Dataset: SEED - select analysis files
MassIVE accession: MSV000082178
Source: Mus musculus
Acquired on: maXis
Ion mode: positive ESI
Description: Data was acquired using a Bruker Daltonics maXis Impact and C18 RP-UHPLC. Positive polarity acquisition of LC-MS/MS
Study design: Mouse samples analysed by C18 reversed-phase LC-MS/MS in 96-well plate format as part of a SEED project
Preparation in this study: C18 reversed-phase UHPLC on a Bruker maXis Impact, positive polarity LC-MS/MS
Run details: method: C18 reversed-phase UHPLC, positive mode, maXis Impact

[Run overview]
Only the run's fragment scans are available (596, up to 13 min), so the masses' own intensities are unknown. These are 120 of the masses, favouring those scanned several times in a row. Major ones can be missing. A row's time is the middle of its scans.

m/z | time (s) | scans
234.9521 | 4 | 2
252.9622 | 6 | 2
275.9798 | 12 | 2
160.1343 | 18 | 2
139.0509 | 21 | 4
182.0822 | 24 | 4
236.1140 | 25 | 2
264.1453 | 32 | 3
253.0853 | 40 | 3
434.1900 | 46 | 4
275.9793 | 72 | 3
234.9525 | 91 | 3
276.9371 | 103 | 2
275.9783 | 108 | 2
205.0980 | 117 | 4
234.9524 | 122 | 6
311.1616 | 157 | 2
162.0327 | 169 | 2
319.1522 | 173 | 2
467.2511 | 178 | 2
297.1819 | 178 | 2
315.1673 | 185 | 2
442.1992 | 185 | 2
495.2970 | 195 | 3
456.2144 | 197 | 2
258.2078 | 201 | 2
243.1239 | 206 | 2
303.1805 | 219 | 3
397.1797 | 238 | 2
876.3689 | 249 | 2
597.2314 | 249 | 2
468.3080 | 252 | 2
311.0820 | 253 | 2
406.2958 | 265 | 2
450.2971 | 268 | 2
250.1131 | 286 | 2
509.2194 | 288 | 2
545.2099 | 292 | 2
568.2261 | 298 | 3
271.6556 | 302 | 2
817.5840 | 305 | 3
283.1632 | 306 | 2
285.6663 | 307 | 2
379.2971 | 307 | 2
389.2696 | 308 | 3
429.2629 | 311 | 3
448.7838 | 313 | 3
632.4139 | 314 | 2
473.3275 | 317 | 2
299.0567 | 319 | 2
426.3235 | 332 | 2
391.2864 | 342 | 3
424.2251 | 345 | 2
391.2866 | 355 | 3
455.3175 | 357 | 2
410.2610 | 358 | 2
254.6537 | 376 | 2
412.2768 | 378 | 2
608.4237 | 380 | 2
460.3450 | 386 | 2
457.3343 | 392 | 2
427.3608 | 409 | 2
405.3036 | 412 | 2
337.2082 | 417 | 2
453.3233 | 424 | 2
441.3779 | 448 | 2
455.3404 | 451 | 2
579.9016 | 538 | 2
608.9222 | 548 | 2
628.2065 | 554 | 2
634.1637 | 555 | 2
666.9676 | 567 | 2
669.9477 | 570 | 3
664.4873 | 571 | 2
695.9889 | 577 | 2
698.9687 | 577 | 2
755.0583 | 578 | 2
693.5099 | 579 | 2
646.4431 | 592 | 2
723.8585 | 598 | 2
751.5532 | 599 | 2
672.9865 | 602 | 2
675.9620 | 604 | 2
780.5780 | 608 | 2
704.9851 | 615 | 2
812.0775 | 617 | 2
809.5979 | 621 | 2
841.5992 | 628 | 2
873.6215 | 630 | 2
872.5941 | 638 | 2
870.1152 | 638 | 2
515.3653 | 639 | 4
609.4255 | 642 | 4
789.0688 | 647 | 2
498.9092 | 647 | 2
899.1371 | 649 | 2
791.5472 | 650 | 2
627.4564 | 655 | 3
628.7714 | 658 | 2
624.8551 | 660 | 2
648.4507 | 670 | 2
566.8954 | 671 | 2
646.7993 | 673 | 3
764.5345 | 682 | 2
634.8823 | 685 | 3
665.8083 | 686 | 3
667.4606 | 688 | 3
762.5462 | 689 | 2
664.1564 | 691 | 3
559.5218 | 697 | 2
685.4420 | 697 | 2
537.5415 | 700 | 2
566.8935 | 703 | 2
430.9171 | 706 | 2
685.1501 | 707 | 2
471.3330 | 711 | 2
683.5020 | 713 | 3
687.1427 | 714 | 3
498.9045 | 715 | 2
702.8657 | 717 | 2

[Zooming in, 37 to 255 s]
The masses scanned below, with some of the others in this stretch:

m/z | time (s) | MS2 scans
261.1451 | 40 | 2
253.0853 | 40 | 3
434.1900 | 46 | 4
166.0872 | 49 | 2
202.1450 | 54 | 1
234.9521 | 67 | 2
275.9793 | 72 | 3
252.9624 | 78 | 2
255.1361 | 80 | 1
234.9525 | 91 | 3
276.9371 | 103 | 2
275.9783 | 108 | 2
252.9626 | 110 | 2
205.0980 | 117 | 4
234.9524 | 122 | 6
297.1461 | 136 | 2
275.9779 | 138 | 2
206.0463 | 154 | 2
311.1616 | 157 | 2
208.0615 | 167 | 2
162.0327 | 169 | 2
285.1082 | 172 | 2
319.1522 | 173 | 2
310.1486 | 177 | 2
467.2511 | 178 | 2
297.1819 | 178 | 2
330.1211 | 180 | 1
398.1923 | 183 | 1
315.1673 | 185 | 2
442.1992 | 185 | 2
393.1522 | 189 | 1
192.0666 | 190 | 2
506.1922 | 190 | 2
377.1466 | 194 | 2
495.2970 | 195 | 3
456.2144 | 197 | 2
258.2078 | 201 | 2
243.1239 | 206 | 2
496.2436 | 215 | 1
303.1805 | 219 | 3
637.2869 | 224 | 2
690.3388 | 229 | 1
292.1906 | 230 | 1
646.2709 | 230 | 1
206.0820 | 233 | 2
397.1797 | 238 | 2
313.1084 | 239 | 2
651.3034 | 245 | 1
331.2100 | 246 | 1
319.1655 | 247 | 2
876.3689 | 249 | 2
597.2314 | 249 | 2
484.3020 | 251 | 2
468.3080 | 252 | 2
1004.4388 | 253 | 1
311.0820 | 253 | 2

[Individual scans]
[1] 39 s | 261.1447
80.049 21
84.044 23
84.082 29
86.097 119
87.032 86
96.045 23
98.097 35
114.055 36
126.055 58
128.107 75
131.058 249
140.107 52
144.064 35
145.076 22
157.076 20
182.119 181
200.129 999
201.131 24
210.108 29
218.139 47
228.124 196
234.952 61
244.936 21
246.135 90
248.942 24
Best ion formula, uncertain: C11H21N2O5+. Confidence 0.86.
Annotated peaks: 86.097 = C5H12N+; 126.055 = C6H8NO2+; 128.107 = C7H14NO+; 140.107 = C8H14NO+; 182.119 = C10H16NO2+; 200.129 = C10H18NO3+; 218.139 = C10H20NO4+

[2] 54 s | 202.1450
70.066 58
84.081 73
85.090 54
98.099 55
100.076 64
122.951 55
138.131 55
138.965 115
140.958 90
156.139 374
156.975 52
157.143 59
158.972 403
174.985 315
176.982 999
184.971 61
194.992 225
Best ion formula, uncertain: C10H20NO3+. The call may need more than this one scan. Some main peaks are unassigned, so the spectrum may be mixed.

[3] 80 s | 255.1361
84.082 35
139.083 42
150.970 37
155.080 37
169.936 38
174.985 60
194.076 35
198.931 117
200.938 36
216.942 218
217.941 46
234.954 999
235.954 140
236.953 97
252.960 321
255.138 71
Likely inorganic or metal-containing ion. Confidence 0.80.

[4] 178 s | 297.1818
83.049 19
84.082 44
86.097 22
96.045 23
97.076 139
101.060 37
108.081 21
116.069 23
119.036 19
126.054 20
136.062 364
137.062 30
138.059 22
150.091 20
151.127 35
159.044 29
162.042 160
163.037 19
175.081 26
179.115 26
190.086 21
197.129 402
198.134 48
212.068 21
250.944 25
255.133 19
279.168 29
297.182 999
Low-mass fragments fit 108.081 C7H10N+, 97.076 C5H9N2+, 86.097 C5H12N+, 84.082 C5H10N+.

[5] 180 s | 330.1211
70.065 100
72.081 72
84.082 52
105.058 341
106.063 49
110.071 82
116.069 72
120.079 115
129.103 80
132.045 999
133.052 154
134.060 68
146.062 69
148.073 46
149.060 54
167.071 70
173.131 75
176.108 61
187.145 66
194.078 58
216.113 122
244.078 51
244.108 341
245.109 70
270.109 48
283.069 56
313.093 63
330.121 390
Low-mass fragments fit 110.071 C5H8N3+, 84.082 C5H10N+, 72.081 C4H10N+, 70.065 C4H8N+. Candidate ion formulas, none certain: C15H16N5O4+ 0.30; C11H22N3NaO5P+ 0.14.

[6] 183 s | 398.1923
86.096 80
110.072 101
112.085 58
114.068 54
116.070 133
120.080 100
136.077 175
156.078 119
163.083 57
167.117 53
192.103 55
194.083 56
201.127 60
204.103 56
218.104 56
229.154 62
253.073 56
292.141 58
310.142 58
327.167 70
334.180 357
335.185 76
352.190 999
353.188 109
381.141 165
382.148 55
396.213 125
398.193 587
Low-mass fragments fit 86.096 C5H12N+. Candidate ion formulas, none certain: C18H28N3O7+ 0.16.

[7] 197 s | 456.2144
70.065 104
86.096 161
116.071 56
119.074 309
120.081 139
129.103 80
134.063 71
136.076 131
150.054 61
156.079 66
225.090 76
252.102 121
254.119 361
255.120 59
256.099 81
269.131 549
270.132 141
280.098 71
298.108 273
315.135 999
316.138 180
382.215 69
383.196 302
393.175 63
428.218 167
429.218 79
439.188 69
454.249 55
Tentatively Renieramide, CC(C)CC1NC(=O)C(N)Cc2ccc(O)c(c2)Oc2ccc(cc2)CC(C(=O)O)NC1=O or a related isomer (C24H29N3O6, [M+H]+). Confidence 0.51.
Structure candidates for C24H29N3O6 [M+H]+, most likely first: 0.35 Renieramide, CC(C)CC1NC(=O)C(N)Cc2ccc(O)c(c2)Oc2ccc(cc2)CC(C(=O)O)NC1=O; 0.07 CCC(C)C1NC(=O)C(N)Cc2ccc(O)c(c2)Oc2ccc(cc2)CC(C(=O)O)NC1=O (in silico); 0.58 not listed
Annotated peaks: 70.065 = C4H8N+; 86.096 = C5H12N+; 116.071 = C5H10NO2+; 119.074 = C8H9N+•; 120.081 = C8H10N+; 129.103 = C6H13N2O+; 136.076 = C8H10NO+; 252.102 = C16H14NO2+; 254.119 = C16H16NO2+; 256.099 = C15H14NO3+; 269.131 = C16H17N2O2+; 280.098 = C17H14NO3+; 298.108 = C17H16NO4+; 315.135 = C17H19N2O4+; 382.215 = C22H28N3O3+; 383.196 = C22H27N2O4+; 428.218 = C23H30N3O5+; 439.188 = C24H27N2O6+

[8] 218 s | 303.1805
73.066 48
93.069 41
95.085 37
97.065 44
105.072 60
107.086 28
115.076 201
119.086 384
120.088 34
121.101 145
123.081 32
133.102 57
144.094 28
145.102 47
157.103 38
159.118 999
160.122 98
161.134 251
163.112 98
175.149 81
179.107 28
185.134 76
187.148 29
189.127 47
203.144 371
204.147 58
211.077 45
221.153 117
Ion C15H27O6+, likely [M+H]+ of C15H26O6; structure open. Confidence 0.70.
Annotated peaks: 73.066 = C4H9O+; 97.065 = C6H9O+; 115.076 = C6H11O2+; 119.086 = C9H11+; 121.101 = C9H13+; 133.102 = C10H13+; 145.102 = C11H13+; 159.118 = C12H15+; 161.134 = C12H17+; 163.112 = C11H15O+; 175.149 = C13H19+; 185.134 = C14H17+; 203.144 = C14H19O+

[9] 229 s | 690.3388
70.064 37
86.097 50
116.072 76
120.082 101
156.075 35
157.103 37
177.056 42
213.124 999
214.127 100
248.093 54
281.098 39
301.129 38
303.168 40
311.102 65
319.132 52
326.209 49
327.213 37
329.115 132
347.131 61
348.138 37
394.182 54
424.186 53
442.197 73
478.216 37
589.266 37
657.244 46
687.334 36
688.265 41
Best ion formula, uncertain: C30H52N5O11S+. The call may need more than this one scan. Confidence 0.53.
Annotated peaks: 86.097 = C5H12N+; 116.072 = C5H10NO2+; 120.082 = C8H10N+; 177.056 = C10H9O3+; 213.124 = C10H17N2O3+; 303.168 = C12H23N4O5+; 326.209 = C16H28N3O4+

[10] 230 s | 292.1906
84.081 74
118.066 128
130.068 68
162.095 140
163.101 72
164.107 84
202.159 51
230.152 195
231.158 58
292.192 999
Ion C17H26NO3+, likely [M+H]+ of C17H25NO3; structure open.

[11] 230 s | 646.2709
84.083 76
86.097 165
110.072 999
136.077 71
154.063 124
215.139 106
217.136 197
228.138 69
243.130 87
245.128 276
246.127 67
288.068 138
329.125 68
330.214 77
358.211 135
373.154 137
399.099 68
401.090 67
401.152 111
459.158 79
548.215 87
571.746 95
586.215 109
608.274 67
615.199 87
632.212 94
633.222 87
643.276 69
Low-mass fragments fit 136.077 C8H10NO+, 86.097 C5H12N+. Possible markers: 86.097 (leucine or isoleucine immonium).

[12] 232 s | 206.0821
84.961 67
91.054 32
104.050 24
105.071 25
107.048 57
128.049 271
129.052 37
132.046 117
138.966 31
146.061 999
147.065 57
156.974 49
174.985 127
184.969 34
Tentatively Methyl oxindole-3-acetate, COC(=O)CC1C(=O)Nc2ccccc21 (C11H11NO3, [M+H]+). Confidence 0.69. Likely class: Indoles and derivatives.
Structure candidates for C11H11NO3 [M+H]+, most likely first: 0.69 Methyl oxindole-3-acetate, COC(=O)CC1C(=O)Nc2ccccc21; 0.04 2-(4-oxo-2,3-dihydro-1H-quinolin-2-yl)acetic acid, O=C(O)CC1CC(=O)c2ccccc2N1; 0.27 not listed
Annotated peaks: 128.049 = C9H6N+; 132.046 = C8H6NO+; 146.061 = C9H8NO+

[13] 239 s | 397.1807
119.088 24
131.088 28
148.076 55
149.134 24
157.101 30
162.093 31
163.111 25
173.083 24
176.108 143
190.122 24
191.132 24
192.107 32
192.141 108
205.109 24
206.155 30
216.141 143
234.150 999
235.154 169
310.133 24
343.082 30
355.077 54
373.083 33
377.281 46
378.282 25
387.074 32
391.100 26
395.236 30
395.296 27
Best ion formula, uncertain: C19H29N2O5S+. Confidence 0.56.
Annotated peaks: 148.076 = C9H10NO+; 176.108 = C11H14NO+; 192.141 = C12H18NO+; 216.141 = C11H22NOS+; 234.150 = C14H20NO2+

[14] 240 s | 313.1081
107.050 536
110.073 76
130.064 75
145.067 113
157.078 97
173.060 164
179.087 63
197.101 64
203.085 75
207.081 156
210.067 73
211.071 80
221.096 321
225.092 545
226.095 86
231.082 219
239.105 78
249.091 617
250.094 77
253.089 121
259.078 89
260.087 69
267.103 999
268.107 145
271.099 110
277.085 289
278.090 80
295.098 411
Ion C18H17O5+, likely [M+H]+ of C18H16O5; structure open. Confidence 0.87.
Annotated peaks: 107.050 = C7H7O+; 145.067 = C10H9O+; 173.060 = C11H9O2+; 179.087 = C14H11+; 207.081 = C15H11O+; 221.096 = C16H13O+; 225.092 = C15H13O2+; 231.082 = C17H11O+; 249.091 = C17H13O2+; 253.089 = C16H13O3+; 259.078 = C18H11O2+; 267.103 = C17H15O3+; 271.099 = C16H15O4+; 295.098 = C18H15O4+

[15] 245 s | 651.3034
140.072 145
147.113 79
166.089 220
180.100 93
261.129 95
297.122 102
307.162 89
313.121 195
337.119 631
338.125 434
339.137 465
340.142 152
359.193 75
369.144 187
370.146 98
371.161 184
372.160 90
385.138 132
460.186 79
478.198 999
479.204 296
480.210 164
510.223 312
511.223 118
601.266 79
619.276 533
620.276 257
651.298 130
Ion C34H43N4O9+, likely [M+H]+ of C34H42N4O9; structure open. Confidence 0.87. Likely class: Tetrapyrroles and derivatives.
Structure candidates for C34H42N4O9 [M+H]+, most likely first: 0.17 COC(=O)C1C(=O)c2c([nH]c(CC3NC(=O)C(C)=C3CCO)c2C)C1c1[nH]c(CC2NC(=O)C(CCO)=C2C)c(C)c1CCC(=O)O (in silico); 0.83 not listed
Annotated peaks: 140.072 = C7H10NO2+; 147.113 = C6H15N2O2+; 261.129 = C19H17O+; 307.162 = C11H23N4O6+; 313.121 = C17H17N2O4+; 337.119 = C19H17N2O4+; 338.125 = C16H20NO7+; 339.137 = C19H19N2O4+; 359.193 = C15H27N4O6+; 369.144 = C15H21N4O7+; 370.146 = C24H20NO3+; 371.161 = C20H23N2O5+; 372.160 = C24H22NO3+; 385.138 = C15H21N4O8+; 478.198 = C26H28N3O6+; 480.210 = C23H32N2O9+•; 510.223 = C27H32N3O7+; 601.266 = C33H37N4O7+; 619.276 = C33H39N4O8+

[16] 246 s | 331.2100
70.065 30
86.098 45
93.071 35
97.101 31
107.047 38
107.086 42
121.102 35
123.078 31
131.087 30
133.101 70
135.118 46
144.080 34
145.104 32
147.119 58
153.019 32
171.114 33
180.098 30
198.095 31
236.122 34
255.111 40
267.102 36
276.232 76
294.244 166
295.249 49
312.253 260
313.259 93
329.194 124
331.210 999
Low-mass fragments fit 135.118 C10H15+, 131.087 C10H11+, 121.102 C9H13+, 107.086 C8H11+, 93.071 C7H9+, 86.098 C5H12N+, 70.065 C4H8N+. Possible markers: 86.098 (leucine or isoleucine immonium).

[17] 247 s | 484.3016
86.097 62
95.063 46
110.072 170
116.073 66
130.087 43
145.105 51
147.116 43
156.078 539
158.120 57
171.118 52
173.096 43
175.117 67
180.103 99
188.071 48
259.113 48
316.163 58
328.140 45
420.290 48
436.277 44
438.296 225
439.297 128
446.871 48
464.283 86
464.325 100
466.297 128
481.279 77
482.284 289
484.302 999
Losses from the precursor: CH2O2 to 438.296. Low-mass fragments fit 171.118 C13H15+, 86.097 C5H12N+. Candidate ion formulas, none certain: C28H42N3O2S+ 0.15.

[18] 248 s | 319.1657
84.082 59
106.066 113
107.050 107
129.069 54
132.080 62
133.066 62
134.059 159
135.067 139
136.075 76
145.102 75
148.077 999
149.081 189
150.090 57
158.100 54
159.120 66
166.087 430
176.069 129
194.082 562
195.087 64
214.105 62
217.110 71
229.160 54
Ion C17H23N2O4+, likely [M+H]+ of C17H22N2O4; structure open. Confidence 0.85.
Annotated peaks: 84.082 = C5H10N+; 106.066 = C7H8N+; 107.050 = C7H7O+; 133.066 = C9H9O+; 145.102 = C11H13+; 148.077 = C9H10NO+; 166.087 = C9H12NO2+; 194.082 = C10H12NO3+; 229.160 = C16H21O+

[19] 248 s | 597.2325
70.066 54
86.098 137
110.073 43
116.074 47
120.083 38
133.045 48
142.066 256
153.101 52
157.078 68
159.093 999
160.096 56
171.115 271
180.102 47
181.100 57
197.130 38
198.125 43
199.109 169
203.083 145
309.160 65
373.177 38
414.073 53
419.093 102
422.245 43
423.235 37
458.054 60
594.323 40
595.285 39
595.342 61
Low-mass fragments fit 159.093 C10H11N2+, 142.066 C10H8N+, 70.066 C4H8N+. Possible markers: 159.093 (tryptophan immonium).

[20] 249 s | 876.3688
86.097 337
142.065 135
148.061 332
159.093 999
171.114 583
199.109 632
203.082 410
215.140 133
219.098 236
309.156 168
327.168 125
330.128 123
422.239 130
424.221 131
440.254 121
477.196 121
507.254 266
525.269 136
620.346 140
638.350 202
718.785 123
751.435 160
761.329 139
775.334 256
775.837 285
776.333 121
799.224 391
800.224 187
Low-mass fragments fit 159.093 C10H11N2+, 86.097 C5H12N+. Possible markers: 159.093 (tryptophan immonium), 86.097 (leucine or isoleucine immonium).

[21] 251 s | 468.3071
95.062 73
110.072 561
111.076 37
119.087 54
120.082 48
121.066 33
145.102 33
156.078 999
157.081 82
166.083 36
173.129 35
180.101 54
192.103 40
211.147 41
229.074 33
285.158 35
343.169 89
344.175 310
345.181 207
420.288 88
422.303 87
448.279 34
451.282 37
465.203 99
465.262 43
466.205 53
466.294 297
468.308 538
Best ion formula, uncertain: C24H42N3O6+. A better scan would help confirm this. Confidence 0.55.
Annotated peaks: 95.062 = C5H7N2+; 110.072 = C5H8N3+; 119.087 = C9H11+; 120.082 = C8H10N+; 156.078 = C6H10N3O2+; 192.103 = C11H14NO2+; 211.147 = C11H19N2O2+; 420.288 = C23H38N3O4+; 422.303 = C23H40N3O4+; 468.308 = C24H42N3O6+ precursor

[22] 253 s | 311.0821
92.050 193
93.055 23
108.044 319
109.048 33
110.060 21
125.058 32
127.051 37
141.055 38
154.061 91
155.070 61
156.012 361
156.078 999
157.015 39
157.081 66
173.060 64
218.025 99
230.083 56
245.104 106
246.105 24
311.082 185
[M+H]+ of C12H14N4O4S, probably Sulfadimethoxine, COc1cc(NS(=O)(=O)c2ccc(N)cc2)nc(OC)n1. Confidence 0.79.
Structure candidates for C12H14N4O4S [M+H]+, most likely first: 0.79 Sulfadimethoxine, COc1cc(NS(=O)(=O)c2ccc(N)cc2)nc(OC)n1; 0.09 sulphamoprine, COc1cc(OC)nc(NS(=O)(=O)c2ccc(N)cc2)n1; 0.05 Sulfadoxine, COc1ncnc(NS(=O)(=O)c2ccc(N)cc2)c1OC; 0.07 not listed
Annotated peaks: 92.050 = C6H6N+; 108.044 = C6H6NO+; 154.061 = C6H8N3O2+; 156.012 = C6H6NO2S+; 156.078 = C6H10N3O2+; 218.025 = C6H8N3O4S+; 245.104 = C12H13N4O2+; 311.082 = C12H15N4O4S+ precursor

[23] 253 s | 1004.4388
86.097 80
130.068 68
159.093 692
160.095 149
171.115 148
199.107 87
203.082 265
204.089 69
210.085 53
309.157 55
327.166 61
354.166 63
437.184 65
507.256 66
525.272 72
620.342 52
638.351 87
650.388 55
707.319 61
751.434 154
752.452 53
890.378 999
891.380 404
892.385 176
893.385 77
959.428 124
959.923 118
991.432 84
Low-mass fragments fit 159.093 C10H11N2+, 86.097 C5H12N+. Possible markers: 159.093 (tryptophan immonium).

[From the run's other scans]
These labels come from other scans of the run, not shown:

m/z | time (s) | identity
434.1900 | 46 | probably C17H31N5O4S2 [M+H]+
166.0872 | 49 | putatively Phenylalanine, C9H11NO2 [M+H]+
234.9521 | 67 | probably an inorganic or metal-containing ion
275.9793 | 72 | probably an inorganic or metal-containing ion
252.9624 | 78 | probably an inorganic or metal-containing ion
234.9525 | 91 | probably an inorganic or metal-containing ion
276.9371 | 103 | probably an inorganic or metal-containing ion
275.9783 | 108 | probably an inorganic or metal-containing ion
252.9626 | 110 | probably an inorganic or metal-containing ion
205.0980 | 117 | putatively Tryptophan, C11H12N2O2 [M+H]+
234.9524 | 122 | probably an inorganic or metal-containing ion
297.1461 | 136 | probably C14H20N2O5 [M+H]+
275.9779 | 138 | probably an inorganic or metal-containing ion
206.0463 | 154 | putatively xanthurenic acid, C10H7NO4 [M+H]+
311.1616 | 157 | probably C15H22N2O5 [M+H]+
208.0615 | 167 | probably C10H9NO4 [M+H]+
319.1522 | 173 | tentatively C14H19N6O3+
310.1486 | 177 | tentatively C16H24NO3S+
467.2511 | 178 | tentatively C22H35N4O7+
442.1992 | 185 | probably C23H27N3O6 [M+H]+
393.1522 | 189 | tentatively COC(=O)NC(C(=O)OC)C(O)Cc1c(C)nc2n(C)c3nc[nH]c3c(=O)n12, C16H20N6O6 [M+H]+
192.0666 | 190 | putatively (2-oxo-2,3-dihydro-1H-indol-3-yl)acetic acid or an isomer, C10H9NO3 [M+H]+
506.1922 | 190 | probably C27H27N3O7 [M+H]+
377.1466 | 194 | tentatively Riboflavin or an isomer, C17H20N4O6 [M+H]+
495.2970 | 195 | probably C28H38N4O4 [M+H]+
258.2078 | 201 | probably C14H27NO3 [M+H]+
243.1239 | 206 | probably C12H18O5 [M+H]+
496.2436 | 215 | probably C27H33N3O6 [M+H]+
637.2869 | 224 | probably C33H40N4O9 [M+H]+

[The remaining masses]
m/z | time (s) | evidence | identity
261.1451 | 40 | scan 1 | tentatively C11H21N2O5+
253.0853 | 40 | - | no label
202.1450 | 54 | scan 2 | tentatively C10H20NO3+ (the spectrum may be mixed)
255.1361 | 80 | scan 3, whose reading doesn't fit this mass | no label
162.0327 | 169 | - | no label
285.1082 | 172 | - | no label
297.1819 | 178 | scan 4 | no label
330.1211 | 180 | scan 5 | no label
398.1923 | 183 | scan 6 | no label
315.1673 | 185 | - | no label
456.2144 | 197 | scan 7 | tentatively Renieramide or an isomer, C24H29N3O6 [M+H]+
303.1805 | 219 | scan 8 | probably C15H26O6 [M+H]+
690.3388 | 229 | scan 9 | tentatively C30H52N5O11S+
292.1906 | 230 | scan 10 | probably C17H25NO3 [M+H]+
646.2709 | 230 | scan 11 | no label
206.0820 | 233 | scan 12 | tentatively Methyl oxindole-3-acetate, C11H11NO3 [M+H]+
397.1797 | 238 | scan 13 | tentatively C19H29N2O5S+
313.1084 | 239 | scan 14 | probably C18H16O5 [M+H]+
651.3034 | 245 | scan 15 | probably C34H42N4O9 [M+H]+
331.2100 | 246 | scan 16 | no label
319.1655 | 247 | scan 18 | probably C17H22N2O4 [M+H]+
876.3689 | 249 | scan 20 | no label
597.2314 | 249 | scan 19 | no label
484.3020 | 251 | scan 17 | no label
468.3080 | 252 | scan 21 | tentatively C24H42N3O6+
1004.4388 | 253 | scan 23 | no label
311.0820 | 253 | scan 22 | likely Sulfadimethoxine, C12H14N4O4S [M+H]+, often an added standard